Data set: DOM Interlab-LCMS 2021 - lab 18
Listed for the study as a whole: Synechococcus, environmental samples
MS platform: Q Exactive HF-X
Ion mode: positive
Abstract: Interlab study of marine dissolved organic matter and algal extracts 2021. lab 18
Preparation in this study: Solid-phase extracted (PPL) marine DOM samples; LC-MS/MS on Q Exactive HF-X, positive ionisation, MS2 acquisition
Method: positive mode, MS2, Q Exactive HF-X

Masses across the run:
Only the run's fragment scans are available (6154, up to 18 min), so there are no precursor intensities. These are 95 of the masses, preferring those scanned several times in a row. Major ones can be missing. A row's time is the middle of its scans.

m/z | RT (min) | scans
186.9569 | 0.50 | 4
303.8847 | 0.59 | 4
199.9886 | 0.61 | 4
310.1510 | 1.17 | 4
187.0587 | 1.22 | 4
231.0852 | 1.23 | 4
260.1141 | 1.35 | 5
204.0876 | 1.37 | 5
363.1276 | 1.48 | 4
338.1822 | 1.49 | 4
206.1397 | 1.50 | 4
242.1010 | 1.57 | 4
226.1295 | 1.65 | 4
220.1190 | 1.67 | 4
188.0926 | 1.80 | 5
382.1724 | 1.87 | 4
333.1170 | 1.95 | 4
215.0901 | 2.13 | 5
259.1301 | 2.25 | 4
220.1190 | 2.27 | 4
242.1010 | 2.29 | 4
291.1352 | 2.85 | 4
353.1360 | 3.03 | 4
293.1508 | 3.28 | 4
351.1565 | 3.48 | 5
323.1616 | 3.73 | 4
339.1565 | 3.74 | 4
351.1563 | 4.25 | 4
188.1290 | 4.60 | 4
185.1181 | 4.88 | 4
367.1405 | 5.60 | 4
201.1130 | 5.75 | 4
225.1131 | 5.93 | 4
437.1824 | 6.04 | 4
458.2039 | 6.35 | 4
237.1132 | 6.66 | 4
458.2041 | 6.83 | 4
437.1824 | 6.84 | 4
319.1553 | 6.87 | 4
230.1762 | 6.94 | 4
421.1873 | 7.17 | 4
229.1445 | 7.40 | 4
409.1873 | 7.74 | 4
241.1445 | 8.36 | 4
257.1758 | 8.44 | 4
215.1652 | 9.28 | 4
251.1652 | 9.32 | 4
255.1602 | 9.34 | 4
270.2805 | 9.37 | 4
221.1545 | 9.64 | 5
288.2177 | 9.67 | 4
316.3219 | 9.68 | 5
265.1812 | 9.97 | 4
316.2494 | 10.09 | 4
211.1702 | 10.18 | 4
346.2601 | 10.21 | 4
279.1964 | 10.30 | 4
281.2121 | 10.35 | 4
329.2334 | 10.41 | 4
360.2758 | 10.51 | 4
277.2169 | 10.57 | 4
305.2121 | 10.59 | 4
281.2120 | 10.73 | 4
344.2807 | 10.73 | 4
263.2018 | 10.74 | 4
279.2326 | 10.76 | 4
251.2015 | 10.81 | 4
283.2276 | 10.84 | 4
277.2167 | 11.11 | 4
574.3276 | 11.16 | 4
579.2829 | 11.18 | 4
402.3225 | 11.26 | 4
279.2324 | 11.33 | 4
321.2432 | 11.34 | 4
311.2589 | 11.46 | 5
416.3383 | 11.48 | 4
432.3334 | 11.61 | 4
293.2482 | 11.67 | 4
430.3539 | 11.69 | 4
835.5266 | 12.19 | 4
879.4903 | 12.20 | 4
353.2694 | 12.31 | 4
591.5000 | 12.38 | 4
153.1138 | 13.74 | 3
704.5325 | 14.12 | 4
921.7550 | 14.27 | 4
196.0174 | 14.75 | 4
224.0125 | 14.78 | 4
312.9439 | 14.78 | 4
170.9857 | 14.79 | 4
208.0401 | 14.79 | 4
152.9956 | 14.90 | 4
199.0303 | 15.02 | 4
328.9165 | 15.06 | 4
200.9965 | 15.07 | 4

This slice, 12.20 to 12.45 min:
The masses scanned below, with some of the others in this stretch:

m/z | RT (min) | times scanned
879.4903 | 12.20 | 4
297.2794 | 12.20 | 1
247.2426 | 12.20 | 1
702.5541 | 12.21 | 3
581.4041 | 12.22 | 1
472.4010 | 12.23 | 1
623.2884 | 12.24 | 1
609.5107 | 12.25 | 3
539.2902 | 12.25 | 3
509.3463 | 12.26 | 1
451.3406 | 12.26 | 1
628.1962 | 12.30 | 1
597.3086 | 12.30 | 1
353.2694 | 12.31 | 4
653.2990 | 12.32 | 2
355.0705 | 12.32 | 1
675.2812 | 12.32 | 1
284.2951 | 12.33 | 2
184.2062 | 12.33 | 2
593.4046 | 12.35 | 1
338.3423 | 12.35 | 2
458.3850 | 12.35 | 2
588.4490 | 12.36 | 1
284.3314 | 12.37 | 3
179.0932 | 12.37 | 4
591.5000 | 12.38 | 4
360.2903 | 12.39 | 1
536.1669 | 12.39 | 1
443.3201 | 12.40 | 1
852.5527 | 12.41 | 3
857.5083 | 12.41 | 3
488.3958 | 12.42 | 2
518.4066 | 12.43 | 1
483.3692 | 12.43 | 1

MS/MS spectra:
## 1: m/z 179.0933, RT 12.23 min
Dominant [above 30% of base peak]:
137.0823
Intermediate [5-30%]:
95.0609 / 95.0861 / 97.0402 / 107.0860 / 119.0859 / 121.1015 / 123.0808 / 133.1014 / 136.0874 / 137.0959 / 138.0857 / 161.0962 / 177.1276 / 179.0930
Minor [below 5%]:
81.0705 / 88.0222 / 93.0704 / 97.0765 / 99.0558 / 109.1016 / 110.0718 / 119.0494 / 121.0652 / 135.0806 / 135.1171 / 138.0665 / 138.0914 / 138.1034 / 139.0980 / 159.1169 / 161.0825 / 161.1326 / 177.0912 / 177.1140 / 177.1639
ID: Tentative composition C8H11N4O+.
Assigned peaks:
179.0930 = C8H11N4O+ precursor
161.0825 = C8H9N4+
137.0959 = C7H11N3+•
137.0823 = C6H9N4+
136.0874 = C7H10N3+
99.0558 = C4H7N2O+
97.0402 = C4H5N2O+
95.0609 = C5H7N2+

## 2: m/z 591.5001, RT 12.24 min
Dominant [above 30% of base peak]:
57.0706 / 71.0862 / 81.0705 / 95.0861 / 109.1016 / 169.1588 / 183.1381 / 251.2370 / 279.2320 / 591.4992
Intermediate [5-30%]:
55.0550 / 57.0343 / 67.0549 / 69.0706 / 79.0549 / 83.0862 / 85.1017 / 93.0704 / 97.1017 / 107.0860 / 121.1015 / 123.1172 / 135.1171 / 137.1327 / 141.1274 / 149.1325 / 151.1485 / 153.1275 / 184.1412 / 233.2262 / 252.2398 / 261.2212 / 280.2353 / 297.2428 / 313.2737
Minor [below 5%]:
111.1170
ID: Tentative composition C37H67O5+.
Assigned peaks:
591.4992 = C37H67O5+ precursor
313.2737 = C19H37O3+
297.2428 = C18H33O3+
279.2320 = C18H31O2+
261.2212 = C18H29O+
251.2370 = C17H31O+
233.2262 = C17H29+
183.1381 = C11H19O2+
169.1588 = C11H21O+
153.1275 = C10H17O+
151.1485 = C11H19+
149.1325 = C11H17+
141.1274 = C9H17O+
137.1327 = C10H17+
135.1171 = C10H15+
123.1172 = C9H15+
111.1170 = C8H15+
109.1016 = C8H13+
107.0860 = C8H11+
97.1017 = C7H13+
95.0861 = C7H11+
93.0704 = C7H9+
85.1017 = C6H13+
83.0862 = C6H11+
81.0705 = C6H9+
79.0549 = C6H7+
71.0862 = C5H11+
69.0706 = C5H9+
67.0549 = C5H7+
57.0706 = C4H9+
57.0343 = C3H5O+
55.0550 = C4H7+

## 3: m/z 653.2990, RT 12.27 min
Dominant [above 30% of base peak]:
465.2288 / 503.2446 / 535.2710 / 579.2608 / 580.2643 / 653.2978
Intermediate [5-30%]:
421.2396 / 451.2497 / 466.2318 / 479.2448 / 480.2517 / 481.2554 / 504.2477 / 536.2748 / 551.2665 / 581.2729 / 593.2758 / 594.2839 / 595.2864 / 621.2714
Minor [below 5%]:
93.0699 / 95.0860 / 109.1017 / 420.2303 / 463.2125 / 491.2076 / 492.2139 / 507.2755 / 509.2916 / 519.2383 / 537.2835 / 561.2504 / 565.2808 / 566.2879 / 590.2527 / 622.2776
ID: Ion C37H41N4O7+, likely [M+H]+ of C37H40N4O7; structure open.
Assigned peaks:
653.2978 = C37H41N4O7+ precursor
621.2714 = C36H37N4O6+
593.2758 = C35H37N4O5+
579.2608 = C34H35N4O5+
551.2665 = C33H35N4O4+
109.1017 = C8H13+
95.0860 = C7H11+
Structure candidates for C37H40N4O7 [M+H]+, most likely first:
C=Cc1c2[nH]c(c1C)C=C1N=C(C(=C(O)C(=O)OC)C3=NC(=CC4=NC(=C2)C(C)=C4CC)C(C)=C3C(=O)OC)C(CCC(=O)OC)C1C 0.13
none of these 0.87

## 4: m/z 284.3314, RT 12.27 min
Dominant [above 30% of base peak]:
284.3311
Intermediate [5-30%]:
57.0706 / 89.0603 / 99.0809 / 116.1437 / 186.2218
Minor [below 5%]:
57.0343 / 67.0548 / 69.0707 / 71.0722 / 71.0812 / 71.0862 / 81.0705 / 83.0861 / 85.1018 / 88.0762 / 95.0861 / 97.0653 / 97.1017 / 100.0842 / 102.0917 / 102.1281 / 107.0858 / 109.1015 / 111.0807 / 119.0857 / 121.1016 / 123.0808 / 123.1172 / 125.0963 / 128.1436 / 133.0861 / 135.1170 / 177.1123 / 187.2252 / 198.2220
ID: Tentative composition C19H42N+. This scan alone may not settle the call.
Assigned peaks:
284.3311 = C19H42N+ precursor
198.2220 = C13H28N+
186.2218 = C12H28N+
128.1436 = C8H18N+
116.1437 = C7H18N+
102.1281 = C6H16N+
97.1017 = C7H13+
85.1018 = C6H13+
83.0861 = C6H11+
71.0862 = C5H11+
69.0707 = C5H9+
57.0706 = C4H9+

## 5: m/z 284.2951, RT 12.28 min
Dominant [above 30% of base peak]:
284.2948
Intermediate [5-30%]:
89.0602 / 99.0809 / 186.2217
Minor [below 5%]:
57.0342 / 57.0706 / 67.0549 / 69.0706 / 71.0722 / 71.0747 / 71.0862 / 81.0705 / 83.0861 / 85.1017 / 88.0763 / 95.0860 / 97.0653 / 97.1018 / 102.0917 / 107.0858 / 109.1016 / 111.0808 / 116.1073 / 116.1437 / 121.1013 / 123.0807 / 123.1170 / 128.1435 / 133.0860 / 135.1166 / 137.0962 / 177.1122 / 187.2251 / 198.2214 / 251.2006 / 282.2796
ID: Ion C18H38NO+, likely [M+H]+ of C18H37NO; structure open.
Assigned peaks:
284.2948 = C18H38NO+ precursor
198.2214 = C13H28N+
186.2217 = C12H28N+
135.1166 = C10H15+
128.1435 = C8H18N+
123.1170 = C9H15+
116.1437 = C7H18N+
116.1073 = C6H14NO+
111.0808 = C7H11O+
109.1016 = C8H13+
107.0858 = C8H11+
102.0917 = C5H12NO+
99.0809 = C6H11O+
97.1018 = C7H13+
97.0653 = C6H9O+
95.0860 = C7H11+
88.0763 = C4H10NO+
85.1017 = C6H13+
83.0861 = C6H11+
81.0705 = C6H9+
71.0862 = C5H11+
69.0706 = C5H9+
67.0549 = C5H7+
57.0706 = C4H9+
57.0342 = C3H5O+

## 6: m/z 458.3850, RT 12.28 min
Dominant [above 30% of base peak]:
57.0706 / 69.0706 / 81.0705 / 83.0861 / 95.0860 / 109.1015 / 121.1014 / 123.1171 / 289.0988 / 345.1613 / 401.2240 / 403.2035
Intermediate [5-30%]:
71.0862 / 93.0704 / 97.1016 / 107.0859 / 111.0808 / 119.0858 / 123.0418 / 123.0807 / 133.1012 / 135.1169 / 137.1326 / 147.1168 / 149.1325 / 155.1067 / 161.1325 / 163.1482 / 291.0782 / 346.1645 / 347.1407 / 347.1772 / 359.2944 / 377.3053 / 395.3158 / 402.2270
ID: Ion C26H52NO5+, likely [M+NH4]+ of C26H48O5; structure open.
Assigned peaks:
395.3158 = C24H43O4+
377.3053 = C24H41O3+
359.2944 = C24H39O2+
163.1482 = C12H19+
161.1325 = C12H17+
155.1067 = C9H15O2+
149.1325 = C11H17+
147.1168 = C11H15+
137.1326 = C10H17+
135.1169 = C10H15+
133.1012 = C10H13+
123.1171 = C9H15+
123.0807 = C8H11O+
119.0858 = C9H11+
111.0808 = C7H11O+
109.1015 = C8H13+
107.0859 = C8H11+
97.1016 = C7H13+
95.0860 = C7H11+
93.0704 = C7H9+
83.0861 = C6H11+
81.0705 = C6H9+
71.0862 = C5H11+
69.0706 = C5H9+
57.0706 = C4H9+

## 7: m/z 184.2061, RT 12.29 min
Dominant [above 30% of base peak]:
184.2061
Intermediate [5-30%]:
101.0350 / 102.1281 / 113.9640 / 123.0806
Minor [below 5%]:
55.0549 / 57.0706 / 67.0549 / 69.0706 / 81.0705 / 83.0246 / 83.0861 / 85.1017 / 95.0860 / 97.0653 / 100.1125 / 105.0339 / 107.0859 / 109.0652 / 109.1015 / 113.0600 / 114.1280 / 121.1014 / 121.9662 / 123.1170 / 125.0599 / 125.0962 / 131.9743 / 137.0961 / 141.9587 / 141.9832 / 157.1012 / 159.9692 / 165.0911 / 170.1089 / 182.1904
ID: Tentative composition C12H26N+.

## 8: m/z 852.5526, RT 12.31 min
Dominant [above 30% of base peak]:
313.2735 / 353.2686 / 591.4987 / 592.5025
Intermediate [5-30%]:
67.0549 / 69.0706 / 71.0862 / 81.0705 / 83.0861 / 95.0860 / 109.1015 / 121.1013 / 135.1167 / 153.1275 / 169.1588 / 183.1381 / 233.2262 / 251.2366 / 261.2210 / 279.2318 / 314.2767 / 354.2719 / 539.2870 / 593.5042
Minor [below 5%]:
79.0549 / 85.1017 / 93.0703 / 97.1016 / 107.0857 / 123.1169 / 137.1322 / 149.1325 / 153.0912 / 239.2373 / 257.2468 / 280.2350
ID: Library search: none. Formula: undetermined. Small ions: 135.1167 C10H15+, 109.1015 C8H13+, 95.0860 C7H11+, 83.0861 C6H11+, 81.0705 C6H9+, 71.0862 C5H11+, 69.0706 C5H9+, 67.0549 C5H7+.

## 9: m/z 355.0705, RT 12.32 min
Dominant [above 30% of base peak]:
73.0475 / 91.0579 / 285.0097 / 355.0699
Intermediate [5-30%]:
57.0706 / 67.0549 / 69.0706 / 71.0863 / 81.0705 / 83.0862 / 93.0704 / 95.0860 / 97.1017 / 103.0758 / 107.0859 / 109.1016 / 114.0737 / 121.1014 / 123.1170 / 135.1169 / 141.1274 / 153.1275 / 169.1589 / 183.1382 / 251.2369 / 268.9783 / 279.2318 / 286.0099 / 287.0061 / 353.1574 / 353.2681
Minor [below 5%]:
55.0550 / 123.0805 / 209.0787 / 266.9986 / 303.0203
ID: Likely siloxane background ion.

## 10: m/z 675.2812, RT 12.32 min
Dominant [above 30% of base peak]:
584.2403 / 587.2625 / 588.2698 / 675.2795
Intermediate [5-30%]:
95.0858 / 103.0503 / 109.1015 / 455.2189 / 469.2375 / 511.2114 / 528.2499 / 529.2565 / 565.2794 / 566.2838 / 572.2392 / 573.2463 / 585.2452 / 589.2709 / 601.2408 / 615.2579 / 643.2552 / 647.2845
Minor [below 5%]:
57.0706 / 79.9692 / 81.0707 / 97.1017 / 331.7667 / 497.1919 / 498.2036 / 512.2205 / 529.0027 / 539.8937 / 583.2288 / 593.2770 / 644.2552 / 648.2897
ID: Elutes with scan 3, and the two masses fit one molecule, C37H40N4O7, as [M+H]+ there and [M+Na]+ here. The ion is then C37H40N4NaO7+.
Assigned peaks:
675.2795 = C37H40N4NaO7+ precursor
647.2845 = C36H40N4NaO6+
643.2552 = C36H36N4NaO6+
615.2579 = C35H36N4NaO5+
601.2408 = C34H34N4NaO5+
587.2625 = C34H36N4NaO4+
583.2288 = C31H34N3NaO7+•
497.1919 = C29H30NaO6+
109.1015 = C8H13+
103.0503 = C3H7N2O2+
97.1017 = C7H13+
95.0858 = C7H11+
81.0707 = C6H9+
57.0706 = C4H9+

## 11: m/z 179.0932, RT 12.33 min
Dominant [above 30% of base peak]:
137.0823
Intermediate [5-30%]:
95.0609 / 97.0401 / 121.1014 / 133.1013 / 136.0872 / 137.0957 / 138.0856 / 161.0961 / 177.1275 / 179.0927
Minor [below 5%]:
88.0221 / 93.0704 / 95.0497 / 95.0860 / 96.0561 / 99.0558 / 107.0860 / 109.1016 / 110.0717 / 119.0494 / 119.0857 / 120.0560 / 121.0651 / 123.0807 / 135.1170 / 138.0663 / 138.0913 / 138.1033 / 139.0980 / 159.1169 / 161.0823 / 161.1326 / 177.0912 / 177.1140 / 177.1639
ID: Tentative composition C8H11N4O+.
Assigned peaks:
179.0927 = C8H11N4O+ precursor
137.0957 = C7H11N3+•
137.0823 = C6H9N4+
136.0872 = C7H10N3+
99.0558 = C4H7N2O+
97.0401 = C4H5N2O+
95.0609 = C5H7N2+

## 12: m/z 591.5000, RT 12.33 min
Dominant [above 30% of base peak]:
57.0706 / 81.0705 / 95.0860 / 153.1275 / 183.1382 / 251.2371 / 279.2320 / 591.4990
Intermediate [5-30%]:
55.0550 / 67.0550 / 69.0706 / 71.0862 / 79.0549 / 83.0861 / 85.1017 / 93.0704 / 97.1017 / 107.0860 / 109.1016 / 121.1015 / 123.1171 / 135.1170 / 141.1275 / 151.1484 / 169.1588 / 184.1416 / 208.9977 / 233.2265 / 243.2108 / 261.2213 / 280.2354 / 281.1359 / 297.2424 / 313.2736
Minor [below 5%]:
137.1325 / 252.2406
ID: Tentative composition C37H67O5+.
Assigned peaks:
591.4990 = C37H67O5+ precursor
313.2736 = C19H37O3+
297.2424 = C18H33O3+
279.2320 = C18H31O2+
261.2213 = C18H29O+
251.2371 = C17H31O+
243.2108 = C18H27+
233.2265 = C17H29+
183.1382 = C11H19O2+
169.1588 = C11H21O+
153.1275 = C10H17O+
151.1484 = C11H19+
141.1275 = C9H17O+
137.1325 = C10H17+
135.1170 = C10H15+
123.1171 = C9H15+
109.1016 = C8H13+
107.0860 = C8H11+
97.1017 = C7H13+
95.0860 = C7H11+
93.0704 = C7H9+
85.1017 = C6H13+
83.0861 = C6H11+
81.0705 = C6H9+
79.0549 = C6H7+
71.0862 = C5H11+
69.0706 = C5H9+
67.0550 = C5H7+
57.0706 = C4H9+
55.0550 = C4H7+

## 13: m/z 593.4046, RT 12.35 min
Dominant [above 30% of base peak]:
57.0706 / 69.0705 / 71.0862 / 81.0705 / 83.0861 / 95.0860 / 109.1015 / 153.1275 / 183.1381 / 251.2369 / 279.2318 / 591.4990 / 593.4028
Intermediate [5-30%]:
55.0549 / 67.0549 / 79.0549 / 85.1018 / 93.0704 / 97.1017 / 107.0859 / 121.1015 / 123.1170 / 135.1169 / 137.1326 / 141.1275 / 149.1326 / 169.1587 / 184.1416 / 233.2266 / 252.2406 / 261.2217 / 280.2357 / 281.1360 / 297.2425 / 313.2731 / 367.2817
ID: Ion C32H58NaO8+, likely [M+Na]+ of C32H58O8; structure open. Another ion of the same compound would help confirm this.
Assigned peaks:
593.4028 = C32H58NaO8+ precursor
367.2817 = C20H40NaO4+
313.2731 = C19H37O3+
297.2425 = C18H33O3+
281.1360 = C13H22NaO5+
279.2318 = C18H31O2+
261.2217 = C18H29O+
251.2369 = C17H31O+
233.2266 = C17H29+
183.1381 = C11H19O2+
169.1587 = C11H21O+
153.1275 = C10H17O+
149.1326 = C11H17+
141.1275 = C9H17O+
137.1326 = C10H17+
135.1169 = C10H15+
123.1170 = C9H15+
109.1015 = C8H13+
107.0859 = C8H11+
97.1017 = C7H13+
95.0860 = C7H11+
93.0704 = C7H9+
85.1018 = C6H13+
83.0861 = C6H11+
81.0705 = C6H9+
79.0549 = C6H7+
71.0862 = C5H11+
69.0705 = C5H9+
67.0549 = C5H7+
57.0706 = C4H9+
55.0549 = C4H7+

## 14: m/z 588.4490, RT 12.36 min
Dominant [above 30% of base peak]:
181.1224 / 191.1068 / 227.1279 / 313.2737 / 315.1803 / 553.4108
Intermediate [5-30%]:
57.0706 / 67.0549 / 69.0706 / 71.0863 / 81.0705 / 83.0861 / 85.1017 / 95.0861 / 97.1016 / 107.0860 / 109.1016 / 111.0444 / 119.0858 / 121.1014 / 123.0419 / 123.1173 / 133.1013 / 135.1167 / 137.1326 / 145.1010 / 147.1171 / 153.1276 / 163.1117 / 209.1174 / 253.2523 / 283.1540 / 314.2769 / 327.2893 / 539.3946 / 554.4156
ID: Comes out with scan 13, and the two masses fit one molecule, C32H58O8, as [M+Na]+ there and [M+NH4]+ here. So this ion is probably C32H62NO8+.
Assigned peaks:
553.4108 = C32H57O7+
539.3946 = C31H55O7+
327.2893 = C20H39O3+
315.1803 = C16H27O6+
313.2737 = C19H37O3+
283.1540 = C15H23O5+
253.2523 = C17H33O+
227.1279 = C12H19O4+
209.1174 = C12H17O3+
191.1068 = C12H15O2+
181.1224 = C11H17O2+
163.1117 = C11H15O+
153.1276 = C10H17O+
147.1171 = C11H15+
145.1010 = C11H13+
137.1326 = C10H17+
135.1167 = C10H15+
133.1013 = C10H13+
123.1173 = C9H15+
119.0858 = C9H11+
111.0444 = C6H7O2+
109.1016 = C8H13+
107.0860 = C8H11+
97.1016 = C7H13+
95.0861 = C7H11+
85.1017 = C6H13+
83.0861 = C6H11+
81.0705 = C6H9+
71.0863 = C5H11+
69.0706 = C5H9+
67.0549 = C5H7+
57.0706 = C4H9+

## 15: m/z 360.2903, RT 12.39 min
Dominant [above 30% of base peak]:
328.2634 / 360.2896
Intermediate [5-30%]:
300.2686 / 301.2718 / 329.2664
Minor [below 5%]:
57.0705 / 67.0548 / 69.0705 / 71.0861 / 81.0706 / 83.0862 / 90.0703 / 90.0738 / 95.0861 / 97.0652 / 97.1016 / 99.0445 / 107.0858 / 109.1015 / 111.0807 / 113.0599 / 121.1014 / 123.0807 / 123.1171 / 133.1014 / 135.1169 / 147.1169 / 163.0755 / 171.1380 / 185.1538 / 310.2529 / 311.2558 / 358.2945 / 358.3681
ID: Ion formula C23H38NO2+; adduct and structure open.
Assigned peaks:
360.2896 = C23H38NO2+ precursor
328.2634 = C22H34NO+
310.2529 = C22H32N+
300.2686 = C21H34N+
123.1171 = C9H15+
109.1015 = C8H13+
95.0861 = C7H11+
81.0706 = C6H9+
67.0548 = C5H7+

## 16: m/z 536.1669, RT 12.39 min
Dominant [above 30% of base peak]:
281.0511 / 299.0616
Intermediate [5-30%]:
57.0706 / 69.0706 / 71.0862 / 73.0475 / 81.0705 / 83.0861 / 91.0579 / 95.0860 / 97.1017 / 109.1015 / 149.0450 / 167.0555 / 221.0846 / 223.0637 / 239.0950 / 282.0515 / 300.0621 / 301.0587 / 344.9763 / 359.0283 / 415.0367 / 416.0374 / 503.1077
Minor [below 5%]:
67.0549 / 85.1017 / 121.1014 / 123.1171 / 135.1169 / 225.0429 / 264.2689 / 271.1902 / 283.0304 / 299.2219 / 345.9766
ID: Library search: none. Formula: undetermined. Small ions: 109.1015 C8H13+, 97.1017 C7H13+, 95.0860 C7H11+, 83.0861 C6H11+, 81.0705 C6H9+, 71.0862 C5H11+, 69.0706 C5H9+, 57.0706 C4H9+.

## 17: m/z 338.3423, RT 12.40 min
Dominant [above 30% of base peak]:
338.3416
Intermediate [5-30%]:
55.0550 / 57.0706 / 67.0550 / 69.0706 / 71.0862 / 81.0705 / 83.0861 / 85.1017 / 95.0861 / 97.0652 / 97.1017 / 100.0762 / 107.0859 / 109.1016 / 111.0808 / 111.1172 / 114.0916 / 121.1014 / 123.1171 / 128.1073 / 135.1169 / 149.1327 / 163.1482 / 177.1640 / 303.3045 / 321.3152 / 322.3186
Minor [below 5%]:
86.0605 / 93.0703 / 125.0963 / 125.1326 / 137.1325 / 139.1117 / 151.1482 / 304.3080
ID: Ion formula C22H44NO+; adduct and structure open. May be an in-source fragment.
Assigned peaks:
338.3416 = C22H44NO+ precursor
321.3152 = C22H41O+
303.3045 = C22H39+
177.1640 = C13H21+
163.1482 = C12H19+
151.1482 = C11H19+
149.1327 = C11H17+
139.1117 = C9H15O+
137.1325 = C10H17+
135.1169 = C10H15+
128.1073 = C7H14NO+
125.1326 = C9H17+
125.0963 = C8H13O+
123.1171 = C9H15+
114.0916 = C6H12NO+
111.1172 = C8H15+
111.0808 = C7H11O+
109.1016 = C8H13+
107.0859 = C8H11+
100.0762 = C5H10NO+
97.1017 = C7H13+
97.0652 = C6H9O+
95.0861 = C7H11+
93.0703 = C7H9+
86.0605 = C4H8NO+
85.1017 = C6H13+
83.0861 = C6H11+
81.0705 = C6H9+
71.0862 = C5H11+
69.0706 = C5H9+
67.0550 = C5H7+
57.0706 = C4H9+
55.0550 = C4H7+

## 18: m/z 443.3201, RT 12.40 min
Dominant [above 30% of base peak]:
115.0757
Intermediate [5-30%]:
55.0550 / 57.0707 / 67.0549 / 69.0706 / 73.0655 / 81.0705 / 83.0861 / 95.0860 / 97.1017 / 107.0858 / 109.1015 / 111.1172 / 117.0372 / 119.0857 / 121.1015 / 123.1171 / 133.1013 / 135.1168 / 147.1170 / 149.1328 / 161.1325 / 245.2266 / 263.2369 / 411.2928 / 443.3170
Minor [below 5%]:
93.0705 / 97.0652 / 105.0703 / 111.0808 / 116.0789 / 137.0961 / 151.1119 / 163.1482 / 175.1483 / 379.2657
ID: Tentative composition C25H47O4S+.
Assigned peaks:
443.3170 = C25H47O4S+ precursor
411.2928 = C24H43O3S+
379.2657 = C23H39O2S+
263.2369 = C18H31O+
245.2266 = C18H29+
175.1483 = C13H19+
163.1482 = C12H19+
161.1325 = C12H17+
149.1328 = C11H17+
147.1170 = C11H15+
135.1168 = C10H15+
133.1013 = C10H13+
123.1171 = C9H15+
119.0857 = C9H11+
117.0372 = C5H9OS+
115.0757 = C6H11O2+
111.1172 = C8H15+
109.1015 = C8H13+
107.0858 = C8H11+
97.1017 = C7H13+
97.0652 = C6H9O+
95.0860 = C7H11+
83.0861 = C6H11+
81.0705 = C6H9+
73.0655 = C4H9O+
69.0706 = C5H9+
67.0549 = C5H7+
57.0707 = C4H9+
55.0550 = C4H7+

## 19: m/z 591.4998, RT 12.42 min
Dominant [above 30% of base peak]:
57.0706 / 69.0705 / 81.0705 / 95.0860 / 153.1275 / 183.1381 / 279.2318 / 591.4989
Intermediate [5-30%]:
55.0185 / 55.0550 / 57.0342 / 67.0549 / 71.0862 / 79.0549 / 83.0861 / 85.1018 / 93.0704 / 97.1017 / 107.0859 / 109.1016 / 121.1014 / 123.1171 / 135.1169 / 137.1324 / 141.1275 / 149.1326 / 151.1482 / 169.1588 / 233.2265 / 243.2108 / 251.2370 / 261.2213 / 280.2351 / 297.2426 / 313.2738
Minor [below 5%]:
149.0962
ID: Tentative composition C37H67O5+.
Assigned peaks:
591.4989 = C37H67O5+ precursor
313.2738 = C19H37O3+
297.2426 = C18H33O3+
279.2318 = C18H31O2+
261.2213 = C18H29O+
251.2370 = C17H31O+
243.2108 = C18H27+
233.2265 = C17H29+
183.1381 = C11H19O2+
169.1588 = C11H21O+
153.1275 = C10H17O+
151.1482 = C11H19+
149.1326 = C11H17+
149.0962 = C10H13O+
141.1275 = C9H17O+
137.1324 = C10H17+
135.1169 = C10H15+
123.1171 = C9H15+
109.1016 = C8H13+
107.0859 = C8H11+
97.1017 = C7H13+
95.0860 = C7H11+
93.0704 = C7H9+
85.1018 = C6H13+
83.0861 = C6H11+
81.0705 = C6H9+
79.0549 = C6H7+
71.0862 = C5H11+
69.0705 = C5H9+
67.0549 = C5H7+
57.0706 = C4H9+
57.0342 = C3H5O+
55.0550 = C4H7+
55.0185 = C3H3O+

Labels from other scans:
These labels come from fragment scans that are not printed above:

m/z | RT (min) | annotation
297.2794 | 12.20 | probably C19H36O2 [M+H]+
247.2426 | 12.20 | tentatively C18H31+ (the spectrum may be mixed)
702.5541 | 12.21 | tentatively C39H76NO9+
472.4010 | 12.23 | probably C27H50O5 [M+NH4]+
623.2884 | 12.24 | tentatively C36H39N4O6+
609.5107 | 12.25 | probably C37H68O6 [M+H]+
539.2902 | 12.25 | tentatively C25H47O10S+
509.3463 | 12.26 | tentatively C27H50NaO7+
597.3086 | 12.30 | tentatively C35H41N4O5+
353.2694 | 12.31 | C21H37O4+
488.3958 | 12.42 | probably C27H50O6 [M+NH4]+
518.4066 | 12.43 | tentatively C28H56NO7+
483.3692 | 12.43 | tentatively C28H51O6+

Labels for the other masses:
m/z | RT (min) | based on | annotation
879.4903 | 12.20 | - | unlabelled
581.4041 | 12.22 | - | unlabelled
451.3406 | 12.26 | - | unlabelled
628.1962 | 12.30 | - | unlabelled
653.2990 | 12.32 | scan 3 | probably C37H40N4O7 [M+H]+
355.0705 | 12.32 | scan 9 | probably a siloxane background ion
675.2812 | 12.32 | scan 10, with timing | probably [M+Na]+ of the molecule that gives 653.2990 (C37H40N4O7)
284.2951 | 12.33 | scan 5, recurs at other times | probably C18H37NO [M+H]+ (perhaps background, or a peak's tail)
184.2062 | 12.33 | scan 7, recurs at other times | tentatively C12H26N+ (perhaps background, or a peak's tail)
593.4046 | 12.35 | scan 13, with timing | probably [M+Na]+ of the molecule that gives 588.4490 (C32H58O8)
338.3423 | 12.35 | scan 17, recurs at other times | C22H44NO+ (perhaps background, or a peak's tail)
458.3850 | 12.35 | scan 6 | probably C26H48O5 [M+NH4]+
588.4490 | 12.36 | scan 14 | probably C32H58O8 [M+NH4]+
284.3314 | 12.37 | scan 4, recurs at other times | tentatively C19H42N+ (perhaps background, or a peak's tail)
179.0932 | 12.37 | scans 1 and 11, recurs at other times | tentatively C8H11N4O+ (perhaps background, or a peak's tail)
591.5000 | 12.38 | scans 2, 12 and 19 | tentatively C37H67O5+
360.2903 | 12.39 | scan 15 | C23H38NO2+
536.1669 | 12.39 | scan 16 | unlabelled
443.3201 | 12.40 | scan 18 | tentatively C25H47O4S+
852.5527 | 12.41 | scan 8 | unlabelled
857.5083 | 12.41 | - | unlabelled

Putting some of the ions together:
- At 12.32 min, 2 masses probably come from one molecule, C37H40N4O7: 653.2990 [M+H]+ and 675.2812 [M+Na]+.
- At 12.36 min, 2 masses probably come from one molecule, C32H58O8: 588.4490 [M+NH4]+ and 593.4046 [M+Na]+.